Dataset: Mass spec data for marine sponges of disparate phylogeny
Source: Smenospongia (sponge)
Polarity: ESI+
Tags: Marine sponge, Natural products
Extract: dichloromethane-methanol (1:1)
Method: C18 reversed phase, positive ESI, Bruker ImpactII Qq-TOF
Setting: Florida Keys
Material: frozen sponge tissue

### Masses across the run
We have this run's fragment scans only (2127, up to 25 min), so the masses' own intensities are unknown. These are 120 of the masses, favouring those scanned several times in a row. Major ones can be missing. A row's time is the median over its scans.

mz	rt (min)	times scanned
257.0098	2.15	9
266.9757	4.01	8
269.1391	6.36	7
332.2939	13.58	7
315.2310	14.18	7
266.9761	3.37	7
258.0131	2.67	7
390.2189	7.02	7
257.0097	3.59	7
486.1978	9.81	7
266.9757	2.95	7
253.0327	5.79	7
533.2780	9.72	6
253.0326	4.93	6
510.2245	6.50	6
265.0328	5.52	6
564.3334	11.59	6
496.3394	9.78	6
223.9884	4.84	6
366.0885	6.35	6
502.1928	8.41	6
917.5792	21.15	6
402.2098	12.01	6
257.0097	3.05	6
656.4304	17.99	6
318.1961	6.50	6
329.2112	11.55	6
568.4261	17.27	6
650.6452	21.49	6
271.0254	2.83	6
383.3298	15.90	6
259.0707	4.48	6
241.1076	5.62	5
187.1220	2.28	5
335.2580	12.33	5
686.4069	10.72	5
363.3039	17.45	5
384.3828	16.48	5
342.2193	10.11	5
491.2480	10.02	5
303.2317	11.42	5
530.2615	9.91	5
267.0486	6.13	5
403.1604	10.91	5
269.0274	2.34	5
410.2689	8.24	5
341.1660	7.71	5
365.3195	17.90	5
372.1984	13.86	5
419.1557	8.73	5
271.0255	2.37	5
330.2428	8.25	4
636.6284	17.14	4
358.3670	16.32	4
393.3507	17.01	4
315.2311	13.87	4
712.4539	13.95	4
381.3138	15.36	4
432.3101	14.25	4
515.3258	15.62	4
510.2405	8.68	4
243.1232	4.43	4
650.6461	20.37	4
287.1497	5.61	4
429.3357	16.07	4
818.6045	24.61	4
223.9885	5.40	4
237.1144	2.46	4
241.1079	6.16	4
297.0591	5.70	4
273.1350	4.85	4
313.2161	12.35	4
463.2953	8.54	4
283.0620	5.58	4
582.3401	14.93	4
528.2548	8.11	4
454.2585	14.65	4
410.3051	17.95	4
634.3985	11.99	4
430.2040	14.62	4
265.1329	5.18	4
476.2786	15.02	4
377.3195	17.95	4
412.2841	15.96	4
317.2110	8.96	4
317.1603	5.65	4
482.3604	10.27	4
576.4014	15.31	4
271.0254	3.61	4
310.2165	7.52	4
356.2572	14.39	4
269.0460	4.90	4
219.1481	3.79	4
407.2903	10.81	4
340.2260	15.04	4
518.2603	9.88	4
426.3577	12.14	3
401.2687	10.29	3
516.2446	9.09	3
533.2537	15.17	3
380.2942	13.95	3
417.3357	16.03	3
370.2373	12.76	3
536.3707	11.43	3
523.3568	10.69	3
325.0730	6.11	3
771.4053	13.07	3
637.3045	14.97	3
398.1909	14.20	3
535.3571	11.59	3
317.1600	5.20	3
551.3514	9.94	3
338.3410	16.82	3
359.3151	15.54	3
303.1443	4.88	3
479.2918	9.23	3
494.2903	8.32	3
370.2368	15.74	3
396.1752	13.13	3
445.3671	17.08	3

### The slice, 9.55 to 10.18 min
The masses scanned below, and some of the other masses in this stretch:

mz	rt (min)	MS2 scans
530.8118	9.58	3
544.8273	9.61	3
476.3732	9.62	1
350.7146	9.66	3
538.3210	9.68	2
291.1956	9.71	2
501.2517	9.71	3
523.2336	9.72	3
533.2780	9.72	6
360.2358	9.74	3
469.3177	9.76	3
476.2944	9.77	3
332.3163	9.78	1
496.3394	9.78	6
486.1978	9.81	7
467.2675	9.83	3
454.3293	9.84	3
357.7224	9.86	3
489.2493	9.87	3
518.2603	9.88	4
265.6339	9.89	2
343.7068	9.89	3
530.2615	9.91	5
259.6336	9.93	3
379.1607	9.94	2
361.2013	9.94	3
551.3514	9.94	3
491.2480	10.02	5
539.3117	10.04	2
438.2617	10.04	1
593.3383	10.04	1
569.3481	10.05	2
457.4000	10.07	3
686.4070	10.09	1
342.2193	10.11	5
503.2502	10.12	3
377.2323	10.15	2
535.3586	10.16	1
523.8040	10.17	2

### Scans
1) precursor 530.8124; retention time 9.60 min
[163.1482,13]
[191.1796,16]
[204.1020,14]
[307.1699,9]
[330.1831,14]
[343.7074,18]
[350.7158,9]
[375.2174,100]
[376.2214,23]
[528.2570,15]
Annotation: Small ions: 163.1482 C12H19+. No confident formula. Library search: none.

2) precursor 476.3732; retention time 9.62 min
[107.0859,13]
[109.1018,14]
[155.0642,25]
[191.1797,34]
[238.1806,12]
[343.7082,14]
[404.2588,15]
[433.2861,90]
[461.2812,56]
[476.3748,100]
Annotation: Small ions: 109.1018 C8H13+, 107.0859 C8H11+. No confident formula. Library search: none.

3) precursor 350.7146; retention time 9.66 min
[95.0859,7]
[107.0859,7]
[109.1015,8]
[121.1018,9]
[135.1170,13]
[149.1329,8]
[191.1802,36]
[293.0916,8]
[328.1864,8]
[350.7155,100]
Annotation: Small ions: 149.1329 C11H17+, 135.1170 C10H15+, 121.1018 C9H13+, 109.1015 C8H13+, 107.0859 C8H11+, 95.0859 C7H11+. No confident formula. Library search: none.

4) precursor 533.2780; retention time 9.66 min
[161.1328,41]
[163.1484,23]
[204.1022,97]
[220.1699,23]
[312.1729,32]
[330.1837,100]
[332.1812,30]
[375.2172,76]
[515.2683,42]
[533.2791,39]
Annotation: Neutral losses: H2O to 515.2683. Small ions: 163.1484 C12H19+, 161.1328 C12H17+. Formula candidates: C27H41N4O5S+, score 0.09. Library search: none.

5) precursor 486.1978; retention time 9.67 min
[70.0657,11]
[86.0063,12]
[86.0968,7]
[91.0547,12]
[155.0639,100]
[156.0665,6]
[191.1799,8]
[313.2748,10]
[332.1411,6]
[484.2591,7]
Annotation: Likely CC(=CCC(=CCl)Cc1ccccc1)C(=O)NC(C(=O)N1CCCC1c1nccs1)C(C)C (C26H32ClN3O2S, [M+H]+). Class: Carboxylic acids and derivatives.
Chance of each structure for C26H32ClN3O2S [M+H]+: 0.74 CC(=CCC(=CCl)Cc1ccccc1)C(=O)NC(C(=O)N1CCCC1c1nccs1)C(C)C; 0.26 other
Peaks: m/z 70.0657 C4H8N+ pyrrolinium (proline/pyrrolidine immonium); m/z 86.0063 C3H4NS+; m/z 86.0968 C5H12N+; m/z 91.0547 C7H7+ benzyl/tropylium; m/z 155.0639 C7H11N2S+ (*N1CCCC1c1nccs1)

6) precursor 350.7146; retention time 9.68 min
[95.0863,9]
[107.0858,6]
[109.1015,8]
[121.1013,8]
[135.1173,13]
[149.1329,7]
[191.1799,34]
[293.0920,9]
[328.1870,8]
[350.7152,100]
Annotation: Small ions: 149.1329 C11H17+, 135.1173 C10H15+, 121.1013 C9H13+, 109.1015 C8H13+, 107.0858 C8H11+, 95.0863 C7H11+. No confident formula. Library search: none.

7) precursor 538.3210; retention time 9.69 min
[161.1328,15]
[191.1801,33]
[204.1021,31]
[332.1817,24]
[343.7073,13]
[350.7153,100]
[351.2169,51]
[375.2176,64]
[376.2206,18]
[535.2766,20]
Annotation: Small ions: 161.1328 C12H17+. No confident formula. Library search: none.

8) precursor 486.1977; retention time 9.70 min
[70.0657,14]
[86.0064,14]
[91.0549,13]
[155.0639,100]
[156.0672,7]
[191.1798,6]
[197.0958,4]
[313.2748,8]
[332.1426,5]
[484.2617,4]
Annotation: Likely CC(=CCC(=CCl)Cc1ccccc1)C(=O)NC(C(=O)N1CCCC1c1nccs1)C(C)C (C26H32ClN3O2S, [M+H]+). Class: Carboxylic acids and derivatives.
Chance of each structure for C26H32ClN3O2S [M+H]+: 0.75 CC(=CCC(=CCl)Cc1ccccc1)C(=O)NC(C(=O)N1CCCC1c1nccs1)C(C)C; 0.25 other
Peaks: m/z 70.0657 C4H8N+ pyrrolinium (proline/pyrrolidine immonium); m/z 86.0064 C3H4NS+; m/z 91.0549 C7H7+ benzyl/tropylium; m/z 155.0639 C7H11N2S+ (*N1CCCC1c1nccs1); m/z 197.0958 C14H13O+

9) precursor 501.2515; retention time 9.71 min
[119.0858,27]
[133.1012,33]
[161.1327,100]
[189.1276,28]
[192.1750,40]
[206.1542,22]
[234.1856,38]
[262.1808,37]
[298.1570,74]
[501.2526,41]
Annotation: Level 2: C28H37ClN2O4 | [M+H]+ | COC1=CC(=O)N(C(=O)C(C)=CC(C)CCC(=CCl)CCCN(C)C(C)=O)C1Cc1ccccc1.
Peaks: m/z 119.0858 C9H11+; m/z 133.1012 C10H13+; m/z 161.1327 C12H17+; m/z 189.1276 C13H17O+; m/z 192.1750 C13H22N+; m/z 206.1542 C13H20NO+; m/z 234.1856 C15H24NO+; m/z 262.1808 C16H24NO2+; m/z 298.1570 C16H25ClNO2+ (*C(=O)C(C)=CC(C)CCC(=CCl)CCCN(C)C(C)=O); m/z 501.2526 C28H38ClN2O4+ precursor

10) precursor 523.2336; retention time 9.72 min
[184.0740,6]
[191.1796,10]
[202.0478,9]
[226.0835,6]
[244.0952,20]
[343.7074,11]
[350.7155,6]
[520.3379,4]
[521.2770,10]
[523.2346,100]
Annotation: Comes out with scan 9, and together they fit one molecule, C28H37ClN2O4, as [M+H]+ there and [M+Na]+ here. Tentatively COC1=CC(=O)N(C(=O)C(C)=CC(C)CCC(=CCl)CCCN(C)C(C)=O)C1Cc1ccccc1 or a related isomer (C28H37ClN2O4, [M+Na]+). Class: Carboxylic acids and derivatives. This ion alone may not settle the call.
Peaks: m/z 202.0478 C9H9NNaO3+; m/z 523.2346 C28H37ClN2NaO4+ precursor

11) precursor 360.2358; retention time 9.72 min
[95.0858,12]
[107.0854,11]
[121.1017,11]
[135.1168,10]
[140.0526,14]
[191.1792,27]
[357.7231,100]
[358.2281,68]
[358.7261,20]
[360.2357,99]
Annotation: Tentative composition C22H34NOS+. This scan alone may not settle the call.

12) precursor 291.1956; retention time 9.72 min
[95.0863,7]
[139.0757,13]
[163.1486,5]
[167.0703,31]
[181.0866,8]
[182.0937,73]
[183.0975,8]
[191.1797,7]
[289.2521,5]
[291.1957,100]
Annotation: Likely formula C18H26O3 ([M+H]+, ion C18H27O3+).
Chance of each structure for C18H26O3 [M+H]+: 0.15 CC=C(C)C=C(C)CC(C)c1oc(OC)c(C)c(=O)c1C (in silico); 0.85 other
Peaks: m/z 95.0863 C7H11+; m/z 139.0757 C8H11O2+; m/z 163.1486 C12H19+; m/z 167.0703 C9H11O3+; m/z 181.0866 C10H13O3+; m/z 182.0937 C10H14O3+•; m/z 291.1957 C18H27O3+ precursor

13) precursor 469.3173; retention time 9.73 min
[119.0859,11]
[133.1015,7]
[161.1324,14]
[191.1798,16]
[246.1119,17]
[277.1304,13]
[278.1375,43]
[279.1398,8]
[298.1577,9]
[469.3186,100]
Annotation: Small ions: 161.1324 C12H17+, 133.1015 C10H13+, 119.0859 C9H11+. No confident formula. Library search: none.

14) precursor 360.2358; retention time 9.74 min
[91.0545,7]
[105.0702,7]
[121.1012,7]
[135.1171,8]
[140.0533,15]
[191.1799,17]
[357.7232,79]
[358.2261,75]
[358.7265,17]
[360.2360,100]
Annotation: Tentative composition C22H34NOS+. This scan alone may not settle the call. Much of the strong signal is not assigned to this ion.

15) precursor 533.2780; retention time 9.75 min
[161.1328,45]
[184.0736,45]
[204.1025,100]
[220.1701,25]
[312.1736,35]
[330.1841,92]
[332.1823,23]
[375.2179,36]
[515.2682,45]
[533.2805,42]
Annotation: Neutral losses: H2O to 515.2682. Small ions: 161.1328 C12H17+. Formula candidates: C27H41N4O5S+, score 0.09. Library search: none.

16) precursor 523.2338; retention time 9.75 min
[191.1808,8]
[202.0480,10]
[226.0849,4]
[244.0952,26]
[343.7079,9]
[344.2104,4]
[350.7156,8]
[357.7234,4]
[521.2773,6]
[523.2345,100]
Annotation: Comes out with scan 9, and together they fit one molecule, C28H37ClN2O4, as [M+H]+ there and [M+Na]+ here. Tentatively COC1=CC(=O)N(C(=O)C(C)=CC(C)CCC(=CCl)CCCN(C)C(C)=O)C1Cc1ccccc1 or a related isomer (C28H37ClN2O4, [M+Na]+). Class: Carboxylic acids and derivatives. This ion alone may not settle the call.
Peaks: m/z 202.0480 C9H9NNaO3+; m/z 344.2104 C20H32ClNNa+; m/z 523.2345 C28H37ClN2NaO4+ precursor

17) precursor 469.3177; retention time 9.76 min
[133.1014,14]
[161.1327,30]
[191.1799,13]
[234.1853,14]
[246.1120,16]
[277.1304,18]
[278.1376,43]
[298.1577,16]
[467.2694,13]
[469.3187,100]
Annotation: Small ions: 161.1327 C12H17+, 133.1014 C10H13+. No confident formula. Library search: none.

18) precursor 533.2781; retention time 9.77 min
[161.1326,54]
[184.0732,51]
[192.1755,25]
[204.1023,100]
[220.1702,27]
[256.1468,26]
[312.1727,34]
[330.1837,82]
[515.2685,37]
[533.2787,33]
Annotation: Neutral losses: H2O to 515.2685. Small ions: 161.1326 C12H17+. Formula candidates: C27H41N4O5S+, score 0.11. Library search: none.

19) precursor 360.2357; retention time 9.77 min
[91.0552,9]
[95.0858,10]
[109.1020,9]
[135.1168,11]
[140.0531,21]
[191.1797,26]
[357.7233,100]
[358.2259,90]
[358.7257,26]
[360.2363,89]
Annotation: Tentative composition C22H34NOS+. This scan alone may not settle the call. Much of the strong signal is not assigned to this ion.

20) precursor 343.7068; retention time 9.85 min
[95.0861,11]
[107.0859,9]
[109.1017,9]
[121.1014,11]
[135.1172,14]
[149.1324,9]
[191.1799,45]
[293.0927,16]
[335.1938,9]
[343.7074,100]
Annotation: Small ions: 135.1172 C10H15+, 121.1014 C9H13+, 109.1017 C8H13+, 107.0859 C8H11+, 95.0861 C7H11+. No confident formula. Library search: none.

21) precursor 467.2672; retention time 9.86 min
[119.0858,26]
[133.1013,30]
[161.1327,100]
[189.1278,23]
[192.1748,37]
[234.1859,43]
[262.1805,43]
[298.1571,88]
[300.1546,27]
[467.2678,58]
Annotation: Likely formula C25H39ClN2O4 ([M+H]+, ion C25H40ClN2O4+). Class: Carboxylic acids and derivatives.
Chance of each structure for C25H39ClN2O4 [M+H]+: 0.31 Smenamide D, COC1=CC(=O)N(C(=O)C(C)=CC(C)CCC(=CCl)CCCN(C)C(C)=O)C1CC(C)C; 0.69 other
Peaks: m/z 119.0858 C9H11+; m/z 133.1013 C10H13+; m/z 161.1327 C12H17+; m/z 189.1278 C13H17O+; m/z 192.1748 C13H22N+; m/z 234.1859 C15H24NO+; m/z 262.1805 C16H24NO2+; m/z 298.1571 C16H25ClNO2+; m/z 467.2678 C25H40ClN2O4+ precursor

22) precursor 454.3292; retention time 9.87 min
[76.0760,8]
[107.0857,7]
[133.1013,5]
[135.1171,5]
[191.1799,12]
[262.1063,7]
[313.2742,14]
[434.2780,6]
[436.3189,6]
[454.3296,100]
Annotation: Tentative composition C29H44NO3+. This scan alone may not settle the call.
Peaks: m/z 76.0760 C3H10NO+; m/z 107.0857 C8H11+; m/z 133.1013 C10H13+; m/z 135.1171 C10H15+; m/z 313.2742 C19H37O3+; m/z 436.3189 C29H42NO2+; m/z 454.3296 C29H44NO3+ precursor

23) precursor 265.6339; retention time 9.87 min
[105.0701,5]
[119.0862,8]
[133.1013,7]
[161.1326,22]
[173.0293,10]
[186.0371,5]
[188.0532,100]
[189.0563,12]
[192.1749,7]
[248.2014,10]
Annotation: No confident formula. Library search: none.

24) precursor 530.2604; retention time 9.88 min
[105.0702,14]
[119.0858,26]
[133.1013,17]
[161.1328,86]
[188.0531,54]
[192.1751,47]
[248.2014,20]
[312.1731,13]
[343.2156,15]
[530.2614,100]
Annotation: Small ions: 161.1328 C12H17+, 133.1013 C10H13+, 119.0858 C9H11+, 105.0702 C8H9+. No confident formula. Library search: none.

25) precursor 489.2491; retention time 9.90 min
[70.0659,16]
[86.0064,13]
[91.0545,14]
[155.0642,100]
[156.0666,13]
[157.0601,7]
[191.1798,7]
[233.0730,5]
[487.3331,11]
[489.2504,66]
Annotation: Comes out with scan 21, and together they fit one molecule, C25H39ClN2O4, as [M+H]+ there and [M+Na]+ here. The ion is then C25H39ClN2NaO4+.

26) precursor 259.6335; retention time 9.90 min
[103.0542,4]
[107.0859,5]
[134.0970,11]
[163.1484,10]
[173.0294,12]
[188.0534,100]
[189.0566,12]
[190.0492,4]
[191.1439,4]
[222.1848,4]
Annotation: No confident formula. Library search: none.

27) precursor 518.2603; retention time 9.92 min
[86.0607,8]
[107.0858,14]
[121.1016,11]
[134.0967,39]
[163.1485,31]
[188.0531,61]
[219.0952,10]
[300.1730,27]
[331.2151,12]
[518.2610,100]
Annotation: Small ions: 163.1485 C12H19+, 134.0967 C9H12N+, 121.1016 C9H13+, 107.0858 C8H11+, 86.0607 C4H8NO+. No confident formula. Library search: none.

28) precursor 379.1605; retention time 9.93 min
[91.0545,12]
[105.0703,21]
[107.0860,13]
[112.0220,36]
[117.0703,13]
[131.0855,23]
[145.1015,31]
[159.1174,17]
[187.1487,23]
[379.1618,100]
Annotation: Small ions: 159.1174 C12H15+, 145.1015 C11H13+, 131.0855 C10H11+, 117.0703 C9H9+, 107.0860 C8H11+, 105.0703 C8H9+, 91.0545 C7H7+. No confident formula. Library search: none.

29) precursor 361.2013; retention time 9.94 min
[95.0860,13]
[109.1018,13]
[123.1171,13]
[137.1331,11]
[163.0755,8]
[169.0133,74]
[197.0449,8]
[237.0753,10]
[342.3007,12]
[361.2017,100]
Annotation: Likely formula C21H28O5 ([M+H]+, ion C21H29O5+).
Peaks: m/z 95.0860 C7H11+; m/z 109.1018 C8H13+; m/z 123.1171 C9H15+; m/z 137.1331 C10H17+; m/z 163.0755 C10H11O2+; m/z 169.0133 C7H5O5+; m/z 197.0449 C9H9O5+; m/z 237.0753 C12H13O5+; m/z 361.2017 C21H29O5+ precursor

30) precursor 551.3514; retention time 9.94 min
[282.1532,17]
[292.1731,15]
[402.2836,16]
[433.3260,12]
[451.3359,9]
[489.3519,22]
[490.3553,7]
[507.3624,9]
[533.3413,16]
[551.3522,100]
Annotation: Neutral losses: H2O to 533.3413, CO2 to 507.3624. Formula candidates: C30H51N2O5S+, score 0.49. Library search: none.

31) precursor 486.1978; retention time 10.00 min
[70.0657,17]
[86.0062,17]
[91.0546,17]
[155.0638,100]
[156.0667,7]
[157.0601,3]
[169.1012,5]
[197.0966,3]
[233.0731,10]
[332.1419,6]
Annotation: Likely CC(=CCC(=CCl)Cc1ccccc1)C(=O)NC(C(=O)N1CCCC1c1nccs1)C(C)C (C26H32ClN3O2S, [M+H]+). Class: Carboxylic acids and derivatives.
Chance of each structure for C26H32ClN3O2S [M+H]+: 0.76 CC(=CCC(=CCl)Cc1ccccc1)C(=O)NC(C(=O)N1CCCC1c1nccs1)C(C)C; 0.24 other
Peaks: m/z 70.0657 C4H8N+ pyrrolinium (proline/pyrrolidine immonium); m/z 86.0062 C3H4NS+; m/z 91.0546 C7H7+ benzyl/tropylium; m/z 155.0638 C7H11N2S+ (*N1CCCC1c1nccs1); m/z 169.1012 C13H13+

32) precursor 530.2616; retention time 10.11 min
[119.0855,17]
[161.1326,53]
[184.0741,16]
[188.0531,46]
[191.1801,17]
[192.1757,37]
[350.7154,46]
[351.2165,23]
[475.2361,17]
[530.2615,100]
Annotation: Small ions: 161.1326 C12H17+, 119.0855 C9H11+. No confident formula. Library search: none.

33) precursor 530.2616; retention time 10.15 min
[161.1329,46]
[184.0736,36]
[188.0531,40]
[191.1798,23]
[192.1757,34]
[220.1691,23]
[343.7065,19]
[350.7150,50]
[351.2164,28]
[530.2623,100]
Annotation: Small ions: 161.1329 C12H17+. No confident formula. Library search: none.

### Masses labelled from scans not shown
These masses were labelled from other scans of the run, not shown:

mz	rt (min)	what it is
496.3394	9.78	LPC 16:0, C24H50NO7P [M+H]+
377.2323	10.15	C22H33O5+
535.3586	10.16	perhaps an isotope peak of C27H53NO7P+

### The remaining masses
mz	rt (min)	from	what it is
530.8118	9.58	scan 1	unknown
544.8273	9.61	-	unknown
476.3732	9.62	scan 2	unknown
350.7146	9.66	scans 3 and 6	unknown
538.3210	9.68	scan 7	unknown
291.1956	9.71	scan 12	probably C18H26O3 [M+H]+
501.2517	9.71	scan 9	putatively COC1=CC(=O)N(C(=O)C(C)=CC(C)CCC(=CCl)CCCN(C)C(C)=O)C1Cc1ccccc1, C28H37ClN2O4 [M+H]+
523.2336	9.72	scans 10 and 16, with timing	probably [M+Na]+ of the molecule that gives 501.2517 (C28H37ClN2O4)
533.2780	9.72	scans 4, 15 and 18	unknown
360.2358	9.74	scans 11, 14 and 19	tentatively C22H34NOS+
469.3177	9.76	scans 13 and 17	unknown
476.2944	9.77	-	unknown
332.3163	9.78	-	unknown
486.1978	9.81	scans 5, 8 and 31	likely CC(=CCC(=CCl)Cc1ccccc1)C(=O)NC(C(=O)N1CCCC1c1nccs1)C(C)C, C26H32ClN3O2S [M+H]+
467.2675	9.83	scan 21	probably C25H39ClN2O4 [M+H]+
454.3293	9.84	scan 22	tentatively C29H44NO3+
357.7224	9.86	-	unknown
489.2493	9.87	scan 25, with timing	probably [M+Na]+ of the molecule that gives 467.2675 (C25H39ClN2O4)
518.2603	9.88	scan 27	unknown
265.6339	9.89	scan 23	unknown
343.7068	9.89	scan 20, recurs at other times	unknown (perhaps background, or a peak's tail)
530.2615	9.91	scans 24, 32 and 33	unknown
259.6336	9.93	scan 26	unknown
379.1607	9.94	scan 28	unknown
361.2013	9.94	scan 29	probably C21H28O5 [M+H]+
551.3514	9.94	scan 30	unknown
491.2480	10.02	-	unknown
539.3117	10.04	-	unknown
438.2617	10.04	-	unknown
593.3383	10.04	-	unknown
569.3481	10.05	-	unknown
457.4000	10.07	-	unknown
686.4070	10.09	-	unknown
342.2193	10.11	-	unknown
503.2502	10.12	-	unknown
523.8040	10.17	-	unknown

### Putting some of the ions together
- At 9.71 min, 2 masses probably come from one molecule, putatively COC1=CC(=O)N(C(=O)C(C)=CC(C)CCC(=CCl)CCCN(C)C(C)=O)C1Cc1ccccc1 (C28H37ClN2O4): 501.2517 [M+H]+ and 523.2336 [M+Na]+.
- At 9.83 min, 2 masses probably come from one molecule, C25H39ClN2O4: 467.2675 [M+H]+ and 489.2493 [M+Na]+.